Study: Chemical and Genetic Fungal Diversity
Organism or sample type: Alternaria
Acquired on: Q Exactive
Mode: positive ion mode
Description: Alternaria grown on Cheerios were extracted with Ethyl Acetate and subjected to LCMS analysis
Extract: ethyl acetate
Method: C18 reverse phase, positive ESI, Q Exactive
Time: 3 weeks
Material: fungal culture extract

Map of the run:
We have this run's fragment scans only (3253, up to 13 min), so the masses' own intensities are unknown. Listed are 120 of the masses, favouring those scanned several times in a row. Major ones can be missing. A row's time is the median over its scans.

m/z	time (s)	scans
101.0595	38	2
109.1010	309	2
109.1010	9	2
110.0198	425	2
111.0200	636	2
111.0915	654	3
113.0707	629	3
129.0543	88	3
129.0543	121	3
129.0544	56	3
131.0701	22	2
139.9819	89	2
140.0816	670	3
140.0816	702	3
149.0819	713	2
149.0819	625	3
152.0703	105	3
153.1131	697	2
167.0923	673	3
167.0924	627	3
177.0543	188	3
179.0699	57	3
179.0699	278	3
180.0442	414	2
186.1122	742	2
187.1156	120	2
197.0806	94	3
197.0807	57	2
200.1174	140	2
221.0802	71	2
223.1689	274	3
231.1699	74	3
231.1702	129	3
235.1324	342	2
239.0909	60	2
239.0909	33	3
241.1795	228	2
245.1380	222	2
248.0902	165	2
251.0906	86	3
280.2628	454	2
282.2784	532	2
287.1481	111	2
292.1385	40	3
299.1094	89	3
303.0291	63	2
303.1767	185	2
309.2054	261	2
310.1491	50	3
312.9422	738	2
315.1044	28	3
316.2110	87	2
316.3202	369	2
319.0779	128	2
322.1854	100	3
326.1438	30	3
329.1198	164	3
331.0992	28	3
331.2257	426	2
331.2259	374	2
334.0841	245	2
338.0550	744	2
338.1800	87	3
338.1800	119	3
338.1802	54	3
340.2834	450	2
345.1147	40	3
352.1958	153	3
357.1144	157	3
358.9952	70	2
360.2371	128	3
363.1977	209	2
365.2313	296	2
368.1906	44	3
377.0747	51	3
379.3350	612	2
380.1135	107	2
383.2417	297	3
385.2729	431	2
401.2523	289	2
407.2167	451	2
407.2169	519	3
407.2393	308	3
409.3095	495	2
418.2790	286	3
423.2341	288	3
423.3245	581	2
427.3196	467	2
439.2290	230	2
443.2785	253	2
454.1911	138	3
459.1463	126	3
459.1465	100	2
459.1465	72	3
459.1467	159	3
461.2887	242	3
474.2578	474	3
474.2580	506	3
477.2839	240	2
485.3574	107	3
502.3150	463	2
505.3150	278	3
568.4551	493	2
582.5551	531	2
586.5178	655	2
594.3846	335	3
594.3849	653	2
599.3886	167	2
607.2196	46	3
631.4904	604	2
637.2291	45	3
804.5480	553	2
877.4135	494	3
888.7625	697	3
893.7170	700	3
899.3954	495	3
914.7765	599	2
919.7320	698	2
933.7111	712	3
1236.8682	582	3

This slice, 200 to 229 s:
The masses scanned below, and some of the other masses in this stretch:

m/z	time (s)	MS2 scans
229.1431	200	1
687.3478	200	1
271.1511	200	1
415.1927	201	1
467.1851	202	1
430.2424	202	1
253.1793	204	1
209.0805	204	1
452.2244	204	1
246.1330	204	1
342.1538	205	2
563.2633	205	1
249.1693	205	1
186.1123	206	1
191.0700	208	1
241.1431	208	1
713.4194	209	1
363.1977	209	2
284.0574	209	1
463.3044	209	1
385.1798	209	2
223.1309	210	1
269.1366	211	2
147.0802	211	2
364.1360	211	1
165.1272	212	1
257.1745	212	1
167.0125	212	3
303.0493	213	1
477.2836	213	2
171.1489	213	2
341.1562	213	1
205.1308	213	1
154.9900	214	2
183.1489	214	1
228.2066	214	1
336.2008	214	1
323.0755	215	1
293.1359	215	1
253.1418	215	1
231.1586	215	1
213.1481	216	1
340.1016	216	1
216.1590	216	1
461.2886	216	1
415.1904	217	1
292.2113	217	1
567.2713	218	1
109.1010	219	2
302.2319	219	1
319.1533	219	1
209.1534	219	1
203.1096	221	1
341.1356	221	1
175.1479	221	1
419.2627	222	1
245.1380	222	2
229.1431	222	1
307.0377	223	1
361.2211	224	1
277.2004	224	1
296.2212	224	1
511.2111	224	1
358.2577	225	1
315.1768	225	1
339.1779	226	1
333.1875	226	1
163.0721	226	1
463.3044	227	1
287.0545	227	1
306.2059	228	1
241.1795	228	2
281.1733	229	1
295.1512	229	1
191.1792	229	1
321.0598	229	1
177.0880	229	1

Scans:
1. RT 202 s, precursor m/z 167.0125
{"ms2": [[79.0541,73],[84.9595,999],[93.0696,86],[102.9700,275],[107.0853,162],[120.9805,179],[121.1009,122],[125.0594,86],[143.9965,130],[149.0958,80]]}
Reads as inorganic or metal-containing ion. A better scan would help confirm this.

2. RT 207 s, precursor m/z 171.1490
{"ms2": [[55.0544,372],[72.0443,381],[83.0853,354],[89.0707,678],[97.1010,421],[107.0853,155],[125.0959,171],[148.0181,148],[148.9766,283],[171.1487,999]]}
Likely formula C9H18N2O ([M+H]+, ion C9H19N2O+).
Peak formulas, by exact mass: 171.1487: precursor; 125.0959: C8H13O+ loss of CH6N2; 107.0853: C8H11+; 97.1010: C7H13+ loss of C2H6N2O; 89.0707: C3H9N2O+ loss of C6H10; 83.0853: C6H11+ loss of C3H8N2O; 72.0443: C3H6NO+ loss of C6H13N; 55.0544: C4H7+ loss of C5H12N2O
Ranked candidates for C9H18N2O [M+H]+: 3-Cyclohexyl-1,1-dimethylurea, CN(C)C(=O)NC1CCCCC1 0.20; something else 0.80

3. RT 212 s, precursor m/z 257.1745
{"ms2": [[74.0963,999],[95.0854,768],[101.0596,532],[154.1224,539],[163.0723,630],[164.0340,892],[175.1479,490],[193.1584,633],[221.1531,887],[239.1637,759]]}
Composition C14H25O4+; not identified further.
Peak formulas, by exact mass: 239.1637: C14H23O3+ loss of H2O; 221.1531: C14H21O2+ loss of 2 H2O; 193.1584: C13H21O+ loss of CH2O2 + H2O; 175.1479: C13H19+; 101.0596: C5H9O2+ loss of C9H16O2; 95.0854: C7H11+ loss of C7H14O4

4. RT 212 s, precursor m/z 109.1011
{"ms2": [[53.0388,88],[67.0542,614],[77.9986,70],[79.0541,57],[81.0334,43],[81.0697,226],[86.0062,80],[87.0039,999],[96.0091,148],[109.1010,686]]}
Composition C8H13+; not identified further.

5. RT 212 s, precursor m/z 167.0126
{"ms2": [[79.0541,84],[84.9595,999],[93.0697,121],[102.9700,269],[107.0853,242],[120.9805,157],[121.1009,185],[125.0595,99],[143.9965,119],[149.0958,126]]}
Reads as inorganic or metal-containing ion. A better scan would help confirm this.

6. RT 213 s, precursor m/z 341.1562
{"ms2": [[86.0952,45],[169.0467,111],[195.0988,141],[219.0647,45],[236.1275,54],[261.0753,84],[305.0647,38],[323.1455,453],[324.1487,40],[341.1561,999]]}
Likely formula C15H26O7 ([M+Na]+, ion C15H26NaO7+).
Peak formulas, by exact mass: 341.1561: precursor; 323.1455: C15H24NaO6+ loss of H2O; 195.0988: C9H16NaO3+ loss of C6H10O4; 169.0467: C6H10NaO4+ loss of C9H16O3

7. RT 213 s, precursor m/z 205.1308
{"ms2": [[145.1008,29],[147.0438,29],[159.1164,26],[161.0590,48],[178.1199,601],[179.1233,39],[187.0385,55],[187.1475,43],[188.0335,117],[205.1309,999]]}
Ion formula probably C10H18N2NaO+. A better scan would help confirm this.
Peak formulas, by exact mass: 205.1309: precursor; 178.1199: C9H17NNaO+ loss of HCN

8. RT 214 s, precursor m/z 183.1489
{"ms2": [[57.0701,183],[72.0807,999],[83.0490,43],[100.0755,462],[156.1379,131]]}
Composition C10H19N2O+; not identified further.
Peak formulas, by exact mass: 156.1379: C9H18NO+ loss of HCN; 100.0755: C5H10NO+ loss of C5H9N; 83.0490: C5H7O+ loss of C5H12N2; 72.0807: C4H10N+ loss of C6H9NO; 57.0701: C4H9+ loss of C6H10N2O

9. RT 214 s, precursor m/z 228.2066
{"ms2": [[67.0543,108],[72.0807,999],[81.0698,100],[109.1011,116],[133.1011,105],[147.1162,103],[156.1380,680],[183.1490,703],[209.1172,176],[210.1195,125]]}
Composition C12H26N3O+; not identified further. A better scan would help confirm this.
Peak formulas, by exact mass: 183.1490: C10H19N2O+ loss of C2H7N; 156.1380: C9H18NO+ loss of C3H8N2; 109.1011: C8H13+ loss of C4H13N3O; 81.0698: C6H9+ loss of C6H17N3O; 72.0807: C4H10N+ loss of C8H16N2O; 67.0543: C5H7+ loss of C7H19N3O

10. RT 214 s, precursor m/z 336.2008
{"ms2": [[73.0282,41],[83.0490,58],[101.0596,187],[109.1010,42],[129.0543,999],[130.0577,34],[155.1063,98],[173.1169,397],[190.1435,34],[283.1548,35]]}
Comes out with scan 6, and the two masses fit one molecule, C15H26O7, as [M+Na]+ there and [M+NH4]+ here. So this ion is probably C15H30NO7+.
Peak formulas, by exact mass: 173.1169: C9H17O3+ loss of C6H13NO4; 155.1063: C9H15O2+ loss of C6H15NO5; 129.0543: C6H9O3+; 109.1010: C8H13+; 101.0596: C5H9O2+; 83.0490: C5H7O+; 73.0282: C3H5O2+

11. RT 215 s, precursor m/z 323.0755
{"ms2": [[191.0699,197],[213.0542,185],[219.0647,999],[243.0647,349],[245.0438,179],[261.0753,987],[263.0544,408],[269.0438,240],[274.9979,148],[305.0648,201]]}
Likely formula C15H14O8 ([M+H]+, ion C15H15O8+).
Peak formulas, by exact mass: 305.0648: C15H13O7+ loss of H2O; 269.0438: C15H9O5+ loss of 3 H2O; 263.0544: C13H11O6+ loss of C2H4O2; 261.0753: C14H13O5+ loss of CH2O3; 245.0438: C13H9O5+ loss of C2H6O3; 243.0647: C14H11O4+ loss of CH4O4; 219.0647: C12H11O4+ loss of C3H4O4; 213.0542: C13H9O3+ loss of C2H6O5; 191.0699: C11H11O3+ loss of C4H4O5
Ranked candidates for C15H14O8 [M+H]+: COc1cc(O)c(C(=O)O)c(C2=CC(=O)OC2(C)CC(=O)O)c1 0.32; COc1cc(O)c2c(c1)C1(CC(=O)O)OC(=O)CC1(C)OC2=O 0.08; COc1cc(O)c2c(c1)C(=CC(=O)O)C(C)(CC(=O)O)OC2=O 0.06; something else 0.54

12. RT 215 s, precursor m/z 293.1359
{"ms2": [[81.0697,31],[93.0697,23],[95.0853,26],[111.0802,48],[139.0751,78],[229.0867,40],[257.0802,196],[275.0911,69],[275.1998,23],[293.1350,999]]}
Ion formula probably C14H22NaO5+. This ion alone may not settle the call.

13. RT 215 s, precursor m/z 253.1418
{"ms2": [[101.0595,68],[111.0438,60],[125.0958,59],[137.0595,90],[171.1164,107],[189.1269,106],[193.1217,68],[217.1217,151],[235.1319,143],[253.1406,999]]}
Precursor loses H2O to 235.1319, 2 H2O to 217.1217, C2H4O2 to 193.1217, CH2O2 + H2O to 189.1269. Small ions: 137.0595 C8H9O2+, 125.0958 C8H13O+, 111.0438 C6H7O2+, 101.0595 C5H9O2+.

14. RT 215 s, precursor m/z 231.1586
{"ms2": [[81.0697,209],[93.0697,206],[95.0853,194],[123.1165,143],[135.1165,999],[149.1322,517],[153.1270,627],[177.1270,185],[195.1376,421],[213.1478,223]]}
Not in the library, but it fragments like 12-hydroxyjasmonic acid (O=C(O)CC1CCC(=O)C1CC=CCCO) offset by +4.0313 = +H4. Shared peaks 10, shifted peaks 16. Formula C12H22O4, [M+H]+. The scaffold is a hypothesis.
Peak formulas, by exact mass: 213.1478: C12H21O3+ loss of H2O; 195.1376: C12H19O2+ loss of 2 H2O; 177.1270: C12H17O+ loss of 3 H2O; 153.1270: C10H17O+ loss of C2H6O3; 149.1322: C11H17+; 135.1165: C10H15+; 123.1165: C9H15+ loss of C3H8O4; 95.0853: C7H11+ loss of C5H12O4; 93.0697: C7H9+; 81.0697: C6H9+ loss of C6H14O4

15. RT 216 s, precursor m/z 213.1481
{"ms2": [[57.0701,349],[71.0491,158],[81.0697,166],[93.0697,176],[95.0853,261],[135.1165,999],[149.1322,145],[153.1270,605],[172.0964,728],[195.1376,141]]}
Comes out with scan 14, and the two masses fit one molecule, C12H22O4, as [M+H]+ there and [M+H-H2O]+ here. That would make the ion C12H21O3+.
Peak formulas, by exact mass: 195.1376: C12H19O2+ loss of H2O; 153.1270: C10H17O+ loss of C2H4O2; 149.1322: C11H17+ loss of CH2O2 + H2O; 135.1165: C10H15+ loss of C2H6O3; 95.0853: C7H11+ loss of C5H10O3; 93.0697: C7H9+ loss of C5H12O3; 81.0697: C6H9+ loss of C6H12O3; 71.0491: C4H7O+ loss of C8H14O2; 57.0701: C4H9+ loss of C8H12O3

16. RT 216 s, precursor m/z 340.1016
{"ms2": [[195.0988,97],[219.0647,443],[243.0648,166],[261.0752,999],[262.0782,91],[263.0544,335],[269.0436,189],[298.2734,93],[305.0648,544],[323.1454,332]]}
Elutes with scan 11, and together they fit one molecule, C15H14O8, as [M+H]+ there and [M+NH4]+ here. The ion is then C15H18NO8+.
Peak formulas, by exact mass: 305.0648: C15H13O7+ loss of H2O + NH3; 269.0436: C15H9O5+; 263.0544: C13H11O6+ loss of C2H7NO2; 261.0752: C14H13O5+ loss of CH5NO3; 243.0648: C14H11O4+; 219.0647: C12H11O4+ loss of C3H7NO4
Ranked candidates for C15H14O8 [M+NH4]+: COc1cc(O)c(C(=O)O)c(C2=CC(=O)OC2(C)CC(=O)O)c1 0.30; COc1cc(O)c2c(c1)C1(CC(=O)O)OC(=O)CC1(C)OC2=O 0.16; COc1cc(O)c2c(c1)C(=CC(=O)O)C(C)(CC(=O)O)OC2=O 0.14; COc1cc(O)c2c(c1)C1(CC(=O)OC1(C)CC(=O)O)OC2=O 0.06; something else 0.34

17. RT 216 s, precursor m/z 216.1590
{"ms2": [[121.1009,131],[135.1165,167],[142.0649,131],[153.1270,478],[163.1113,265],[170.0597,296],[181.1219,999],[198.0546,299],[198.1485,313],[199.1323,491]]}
Composition C11H22NO3+; not identified further.
Peak formulas, by exact mass: 199.1323: C11H19O3+ loss of NH3; 198.1485: C11H20NO2+ loss of H2O; 181.1219: C11H17O2+ loss of H2O + NH3; 163.1113: C11H15O+ loss of 2 H2O + NH3; 153.1270: C10H17O+ loss of CH5NO2; 135.1165: C10H15+

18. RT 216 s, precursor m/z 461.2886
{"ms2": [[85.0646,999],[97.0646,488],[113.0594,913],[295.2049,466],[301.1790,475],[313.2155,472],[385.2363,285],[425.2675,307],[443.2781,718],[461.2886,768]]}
Composition C27H41O6+; not identified further.
Peak formulas, by exact mass: 461.2886: precursor; 443.2781: C27H39O5+ loss of H2O; 425.2675: C27H37O4+ loss of 2 H2O; 385.2363: C24H33O4+ loss of C3H8O2; 313.2155: C21H29O2+ loss of C6H12O4; 301.1790: C19H25O3+ loss of C8H16O3; 295.2049: C21H27O+ loss of C6H14O5; 113.0594: C6H9O2+; 97.0646: C6H9O+; 85.0646: C5H9O+

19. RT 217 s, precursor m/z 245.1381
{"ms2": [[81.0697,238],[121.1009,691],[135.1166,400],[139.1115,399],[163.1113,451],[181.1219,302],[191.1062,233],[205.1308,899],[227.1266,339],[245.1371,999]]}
Precursor loses H2O to 227.1266, 3 H2O to 191.1062, CH2O2 + H2O to 181.1219. Small ions: 139.1115 C9H15O+, 135.1166 C10H15+, 81.0697 C6H9+.

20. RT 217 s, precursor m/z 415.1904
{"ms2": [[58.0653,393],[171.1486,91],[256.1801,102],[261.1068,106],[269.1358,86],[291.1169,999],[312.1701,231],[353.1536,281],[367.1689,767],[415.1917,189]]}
Likely formula C14H28N6O7 ([M+Na]+, ion C14H28N6NaO7+). This ion alone may not settle the call.
Peak formulas, by exact mass: 415.1917: precursor; 367.1689: C13H24N6NaO5+ loss of CH4O2; 353.1536: C12H22N6NaO5+ loss of C2H6O2; 291.1169: C9H17N5O6+•; 261.1068: C10H17N2O6+ loss of C4H11N4NaO; 171.1486: C9H19N2O+; 58.0653: C3H8N+

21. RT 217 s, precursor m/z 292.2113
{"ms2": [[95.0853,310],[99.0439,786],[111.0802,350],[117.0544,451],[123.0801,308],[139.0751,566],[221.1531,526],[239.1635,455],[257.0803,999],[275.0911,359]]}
Composition C14H30NO5+; not identified further.
Peak formulas, by exact mass: 239.1635: C14H23O3+ loss of 2 H2O + NH3; 221.1531: C14H21O2+; 139.0751: C8H11O2+; 123.0801: C8H11O+; 117.0544: C5H9O3+ loss of C9H21NO2; 111.0802: C7H11O+; 99.0439: C5H7O2+; 95.0853: C7H11+

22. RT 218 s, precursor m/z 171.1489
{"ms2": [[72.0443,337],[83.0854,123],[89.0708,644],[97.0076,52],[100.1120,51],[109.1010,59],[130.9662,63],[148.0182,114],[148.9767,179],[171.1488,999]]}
Tentatively 3-Cyclohexyl-1,1-dimethylurea, CN(C)C(=O)NC1CCCCC1 (C9H18N2O, [M+H]+).
Peak formulas, by exact mass: 171.1488: precursor; 109.1010: C8H13+ loss of CH6N2O; 100.1120: C6H14N+ loss of C3H5NO; 89.0708: C3H9N2O+ loss of C6H10; 83.0854: C6H11+ loss of C3H8N2O; 72.0443: C3H6NO+ loss of C6H13N
Ranked candidates for C9H18N2O [M+H]+: 3-Cyclohexyl-1,1-dimethylurea, CN(C)C(=O)NC1CCCCC1 0.52; something else 0.48

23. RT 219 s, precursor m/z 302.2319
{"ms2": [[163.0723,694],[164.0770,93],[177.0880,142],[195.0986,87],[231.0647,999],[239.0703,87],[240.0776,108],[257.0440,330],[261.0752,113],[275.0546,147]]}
Likely formula C16H28O4 ([M+NH4]+, ion C16H32NO4+). Much of the strong signal is not assigned to this ion.

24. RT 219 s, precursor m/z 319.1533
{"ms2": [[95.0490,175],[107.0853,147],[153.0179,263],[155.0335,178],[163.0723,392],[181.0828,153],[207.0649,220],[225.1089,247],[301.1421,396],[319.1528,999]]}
Likely formula C18H22O5 ([M+H]+, ion C18H23O5+).
Peak formulas, by exact mass: 319.1528: precursor; 301.1421: C18H21O4+ loss of H2O; 207.0649: C11H11O4+ loss of C7H12O; 155.0335: C7H7O4+ loss of C11H16O; 153.0179: C7H5O4+ loss of C11H18O; 107.0853: C8H11+; 95.0490: C6H7O+

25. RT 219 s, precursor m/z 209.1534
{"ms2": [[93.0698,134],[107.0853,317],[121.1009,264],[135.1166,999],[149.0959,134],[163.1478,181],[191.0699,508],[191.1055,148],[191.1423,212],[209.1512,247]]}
Composition C13H21O2+; not identified further.
Peak formulas, by exact mass: 209.1512: precursor; 191.1423: C13H19O+ loss of H2O; 163.1478: C12H19+ loss of CH2O2; 149.0959: C10H13O+ loss of C3H8O; 135.1166: C10H15+ loss of C3H6O2; 107.0853: C8H11+ loss of C5H10O2; 93.0698: C7H9+ loss of C6H12O2

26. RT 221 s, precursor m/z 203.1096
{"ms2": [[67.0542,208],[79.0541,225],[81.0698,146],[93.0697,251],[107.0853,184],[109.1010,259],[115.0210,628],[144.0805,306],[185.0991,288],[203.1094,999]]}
Precursor loses H2O to 185.0991. Small ions: 109.1010 C8H13+, 81.0698 C6H9+, 67.0542 C5H7+.

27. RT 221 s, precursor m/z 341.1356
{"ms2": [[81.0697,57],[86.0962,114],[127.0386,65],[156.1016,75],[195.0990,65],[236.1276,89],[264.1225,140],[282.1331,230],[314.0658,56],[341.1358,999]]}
Elutes with scan 24, and the two masses fit one molecule, C18H22O5, as [M+H]+ there and [M+Na]+ here. Without that clue: Small ions: 156.1016 C8H14NO2+, 127.0386 C6H7O3+, 86.0962 C5H12N+, 81.0697 C6H9+. Possible markers: 86.0962 (leucine or isoleucine immonium).

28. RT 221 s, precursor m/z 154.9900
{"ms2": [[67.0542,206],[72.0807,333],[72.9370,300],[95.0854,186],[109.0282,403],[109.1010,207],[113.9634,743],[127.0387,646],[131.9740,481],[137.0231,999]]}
Likely iron adduct ion: FeC4H7N2O+.

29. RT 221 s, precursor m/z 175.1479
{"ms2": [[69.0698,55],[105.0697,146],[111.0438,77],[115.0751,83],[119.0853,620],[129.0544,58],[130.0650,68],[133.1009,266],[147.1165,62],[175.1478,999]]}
Composition C13H19+; not identified further.
Peak formulas, by exact mass: 175.1478: precursor; 147.1165: C11H15+ loss of C2H4; 133.1009: C10H13+ loss of C3H6; 119.0853: C9H11+ loss of C4H8; 105.0697: C8H9+ loss of C5H10; 69.0698: C5H9+ loss of C8H10

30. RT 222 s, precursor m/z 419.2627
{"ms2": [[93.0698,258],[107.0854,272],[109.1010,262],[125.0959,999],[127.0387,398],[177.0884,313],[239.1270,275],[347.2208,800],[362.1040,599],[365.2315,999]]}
Precursor loses 3 H2O to 365.2315. Small ions: 127.0387 C6H7O3+, 125.0959 C8H13O+, 109.1010 C8H13+, 107.0854 C8H11+, 93.0698 C7H9+.

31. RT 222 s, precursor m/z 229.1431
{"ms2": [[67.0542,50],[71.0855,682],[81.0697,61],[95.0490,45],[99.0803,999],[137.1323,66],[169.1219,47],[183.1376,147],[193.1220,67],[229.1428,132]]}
Likely formula C12H20O4 ([M+H]+, ion C12H21O4+).
Peak formulas, by exact mass: 229.1428: precursor; 193.1220: C12H17O2+ loss of 2 H2O; 183.1376: C11H19O2+ loss of CH2O2; 169.1219: C10H17O2+ loss of C2H4O2; 137.1323: C10H17+ loss of C2H4O4; 99.0803: C6H11O+ loss of C6H10O3; 95.0490: C6H7O+ loss of C6H14O3; 81.0697: C6H9+ loss of C6H12O4; 71.0855: C5H11+ loss of C7H10O4; 67.0542: C5H7+ loss of C7H14O4

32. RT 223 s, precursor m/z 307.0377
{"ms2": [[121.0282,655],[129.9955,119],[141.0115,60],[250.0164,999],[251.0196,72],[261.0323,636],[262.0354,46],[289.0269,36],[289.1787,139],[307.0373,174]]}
Likely formula C13H10N2O5S ([M+H]+, ion C13H11N2O5S+). Class: Carboxylic acids and derivatives.
Peak formulas, by exact mass: 307.0373: precursor; 261.0323: C12H9N2O3S+ loss of CH2O2; 250.0164: C11H8NO4S+ loss of C2H3NO; 141.0115: C5H5N2OS+ loss of C8H6O4; 129.9955: C4H4NO2S+ loss of C9H7NO3; 121.0282: C7H5O2+ loss of C6H6N2O3S

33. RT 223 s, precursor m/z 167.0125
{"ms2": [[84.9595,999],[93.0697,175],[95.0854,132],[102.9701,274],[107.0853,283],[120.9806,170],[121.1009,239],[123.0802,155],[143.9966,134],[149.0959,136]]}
Reads as inorganic or metal-containing ion. A better scan would help confirm this.

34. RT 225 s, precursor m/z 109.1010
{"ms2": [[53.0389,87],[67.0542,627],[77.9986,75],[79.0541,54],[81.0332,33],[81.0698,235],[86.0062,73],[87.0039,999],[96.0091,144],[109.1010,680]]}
Composition C8H13+; not identified further.

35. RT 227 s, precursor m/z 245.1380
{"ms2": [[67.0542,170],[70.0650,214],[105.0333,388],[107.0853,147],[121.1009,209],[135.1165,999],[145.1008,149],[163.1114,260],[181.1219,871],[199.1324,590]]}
Precursor loses CH2O2 to 199.1324, CH2O2 + H2O to 181.1219. Small ions: 135.1165 C10H15+, 107.0853 C8H11+, 70.0650 C4H8N+, 67.0542 C5H7+. Possible markers: 70.0650 (proline immonium).

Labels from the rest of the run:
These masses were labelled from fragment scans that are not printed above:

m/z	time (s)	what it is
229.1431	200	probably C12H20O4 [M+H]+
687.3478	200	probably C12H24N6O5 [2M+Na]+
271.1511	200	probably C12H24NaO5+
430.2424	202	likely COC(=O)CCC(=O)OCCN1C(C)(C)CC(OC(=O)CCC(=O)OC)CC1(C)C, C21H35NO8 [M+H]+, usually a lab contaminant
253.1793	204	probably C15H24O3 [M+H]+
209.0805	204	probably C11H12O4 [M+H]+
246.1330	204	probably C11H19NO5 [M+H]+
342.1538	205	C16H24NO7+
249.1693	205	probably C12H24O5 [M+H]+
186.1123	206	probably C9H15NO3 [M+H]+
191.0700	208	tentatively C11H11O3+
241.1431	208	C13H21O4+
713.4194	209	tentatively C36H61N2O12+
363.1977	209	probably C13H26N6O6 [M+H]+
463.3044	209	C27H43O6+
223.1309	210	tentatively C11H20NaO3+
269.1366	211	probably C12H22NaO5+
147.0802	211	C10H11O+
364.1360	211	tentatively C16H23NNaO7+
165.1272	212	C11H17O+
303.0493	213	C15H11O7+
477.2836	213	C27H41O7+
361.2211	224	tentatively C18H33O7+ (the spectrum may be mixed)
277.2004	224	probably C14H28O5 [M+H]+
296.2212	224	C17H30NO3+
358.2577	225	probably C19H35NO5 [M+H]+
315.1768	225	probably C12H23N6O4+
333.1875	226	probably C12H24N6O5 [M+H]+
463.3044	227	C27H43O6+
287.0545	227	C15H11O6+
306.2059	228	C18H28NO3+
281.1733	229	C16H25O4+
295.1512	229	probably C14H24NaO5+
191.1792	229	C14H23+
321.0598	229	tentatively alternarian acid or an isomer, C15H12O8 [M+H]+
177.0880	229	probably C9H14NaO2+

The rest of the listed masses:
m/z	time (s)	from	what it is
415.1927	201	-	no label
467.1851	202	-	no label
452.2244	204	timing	probably [M+Na]+ of the molecule that gives 430.2424 (C21H35NO8), usually a lab contaminant
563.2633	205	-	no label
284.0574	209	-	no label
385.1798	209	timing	probably [M+Na]+ of the molecule that gives 363.1977 (C13H26N6O6)
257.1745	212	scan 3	C14H25O4+
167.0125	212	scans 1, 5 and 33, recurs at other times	probably an inorganic or metal-containing ion (perhaps background, or a peak's tail)
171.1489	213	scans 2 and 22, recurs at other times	tentatively 3-Cyclohexyl-1,1-dimethylurea, C9H18N2O [M+H]+ (perhaps background, or a peak's tail)
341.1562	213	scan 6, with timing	probably [M+Na]+ of the molecule that gives 336.2008 (C15H26O7)
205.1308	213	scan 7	tentatively C10H18N2NaO+
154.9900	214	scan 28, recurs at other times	probably an iron adduct ion (perhaps background, or a peak's tail)
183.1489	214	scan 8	C10H19N2O+
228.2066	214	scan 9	probably C12H26N3O+
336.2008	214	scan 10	probably C15H26O7 [M+NH4]+
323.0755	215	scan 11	probably C15H14O8 [M+H]+
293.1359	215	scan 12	tentatively C14H22NaO5+
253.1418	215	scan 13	no label
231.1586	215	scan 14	probably C12H22O4 [M+H]+
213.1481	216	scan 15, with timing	probably [M+H-H2O]+ of the molecule that gives 231.1586 (C12H22O4)
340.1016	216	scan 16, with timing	probably [M+NH4]+ of the molecule that gives 323.0755 (C15H14O8)
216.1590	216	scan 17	C11H22NO3+
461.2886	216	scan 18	C27H41O6+
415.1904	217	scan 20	probably C14H28N6O7 [M+Na]+
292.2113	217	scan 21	C14H30NO5+
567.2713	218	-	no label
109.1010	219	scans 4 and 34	probably C8H13+
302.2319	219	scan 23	probably C16H28O4 [M+NH4]+ (the spectrum may be mixed)
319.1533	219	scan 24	probably C18H22O5 [M+H]+
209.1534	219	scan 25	C13H21O2+
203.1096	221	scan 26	no label
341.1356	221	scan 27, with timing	probably [M+Na]+ of the molecule that gives 319.1533 (C18H22O5)
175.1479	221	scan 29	C13H19+
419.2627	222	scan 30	no label
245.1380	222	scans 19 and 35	no label
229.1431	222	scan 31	probably C12H20O4 [M+H]+
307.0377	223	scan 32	probably C13H10N2O5S [M+H]+
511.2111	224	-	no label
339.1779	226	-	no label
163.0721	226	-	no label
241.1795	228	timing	probably [M+H-2H2O]+ of the molecule that gives 277.2004 (C14H28O5)

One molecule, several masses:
- At 202 s, 2 masses probably come from one molecule, likely COC(=O)CCC(=O)OCCN1C(C)(C)CC(OC(=O)CCC(=O)OC)CC1(C)C (C21H35NO8), usually a lab contaminant: 430.2424 [M+H]+ and 452.2244 [M+Na]+.
- At 209 s, 2 masses probably come from one molecule, C13H26N6O6: 363.1977 [M+H]+ and 385.1798 [M+Na]+.
- At 214 s, 2 masses probably come from one molecule, C15H26O7: 336.2008 [M+NH4]+ and 341.1562 [M+Na]+.
- At 215 s, 2 masses probably come from one molecule, C15H14O8: 323.0755 [M+H]+ and 340.1016 [M+NH4]+.
- At 215 s, 2 masses probably come from one molecule, C12H22O4: 231.1586 [M+H]+ and 213.1481 [M+H-H2O]+.
- At 219 s, 2 masses probably come from one molecule, C18H22O5: 319.1533 [M+H]+ and 341.1356 [M+Na]+.
- At 224 s, 2 masses probably come from one molecule, C14H28O5: 277.2004 [M+H]+ and 241.1795 [M+H-2H2O]+.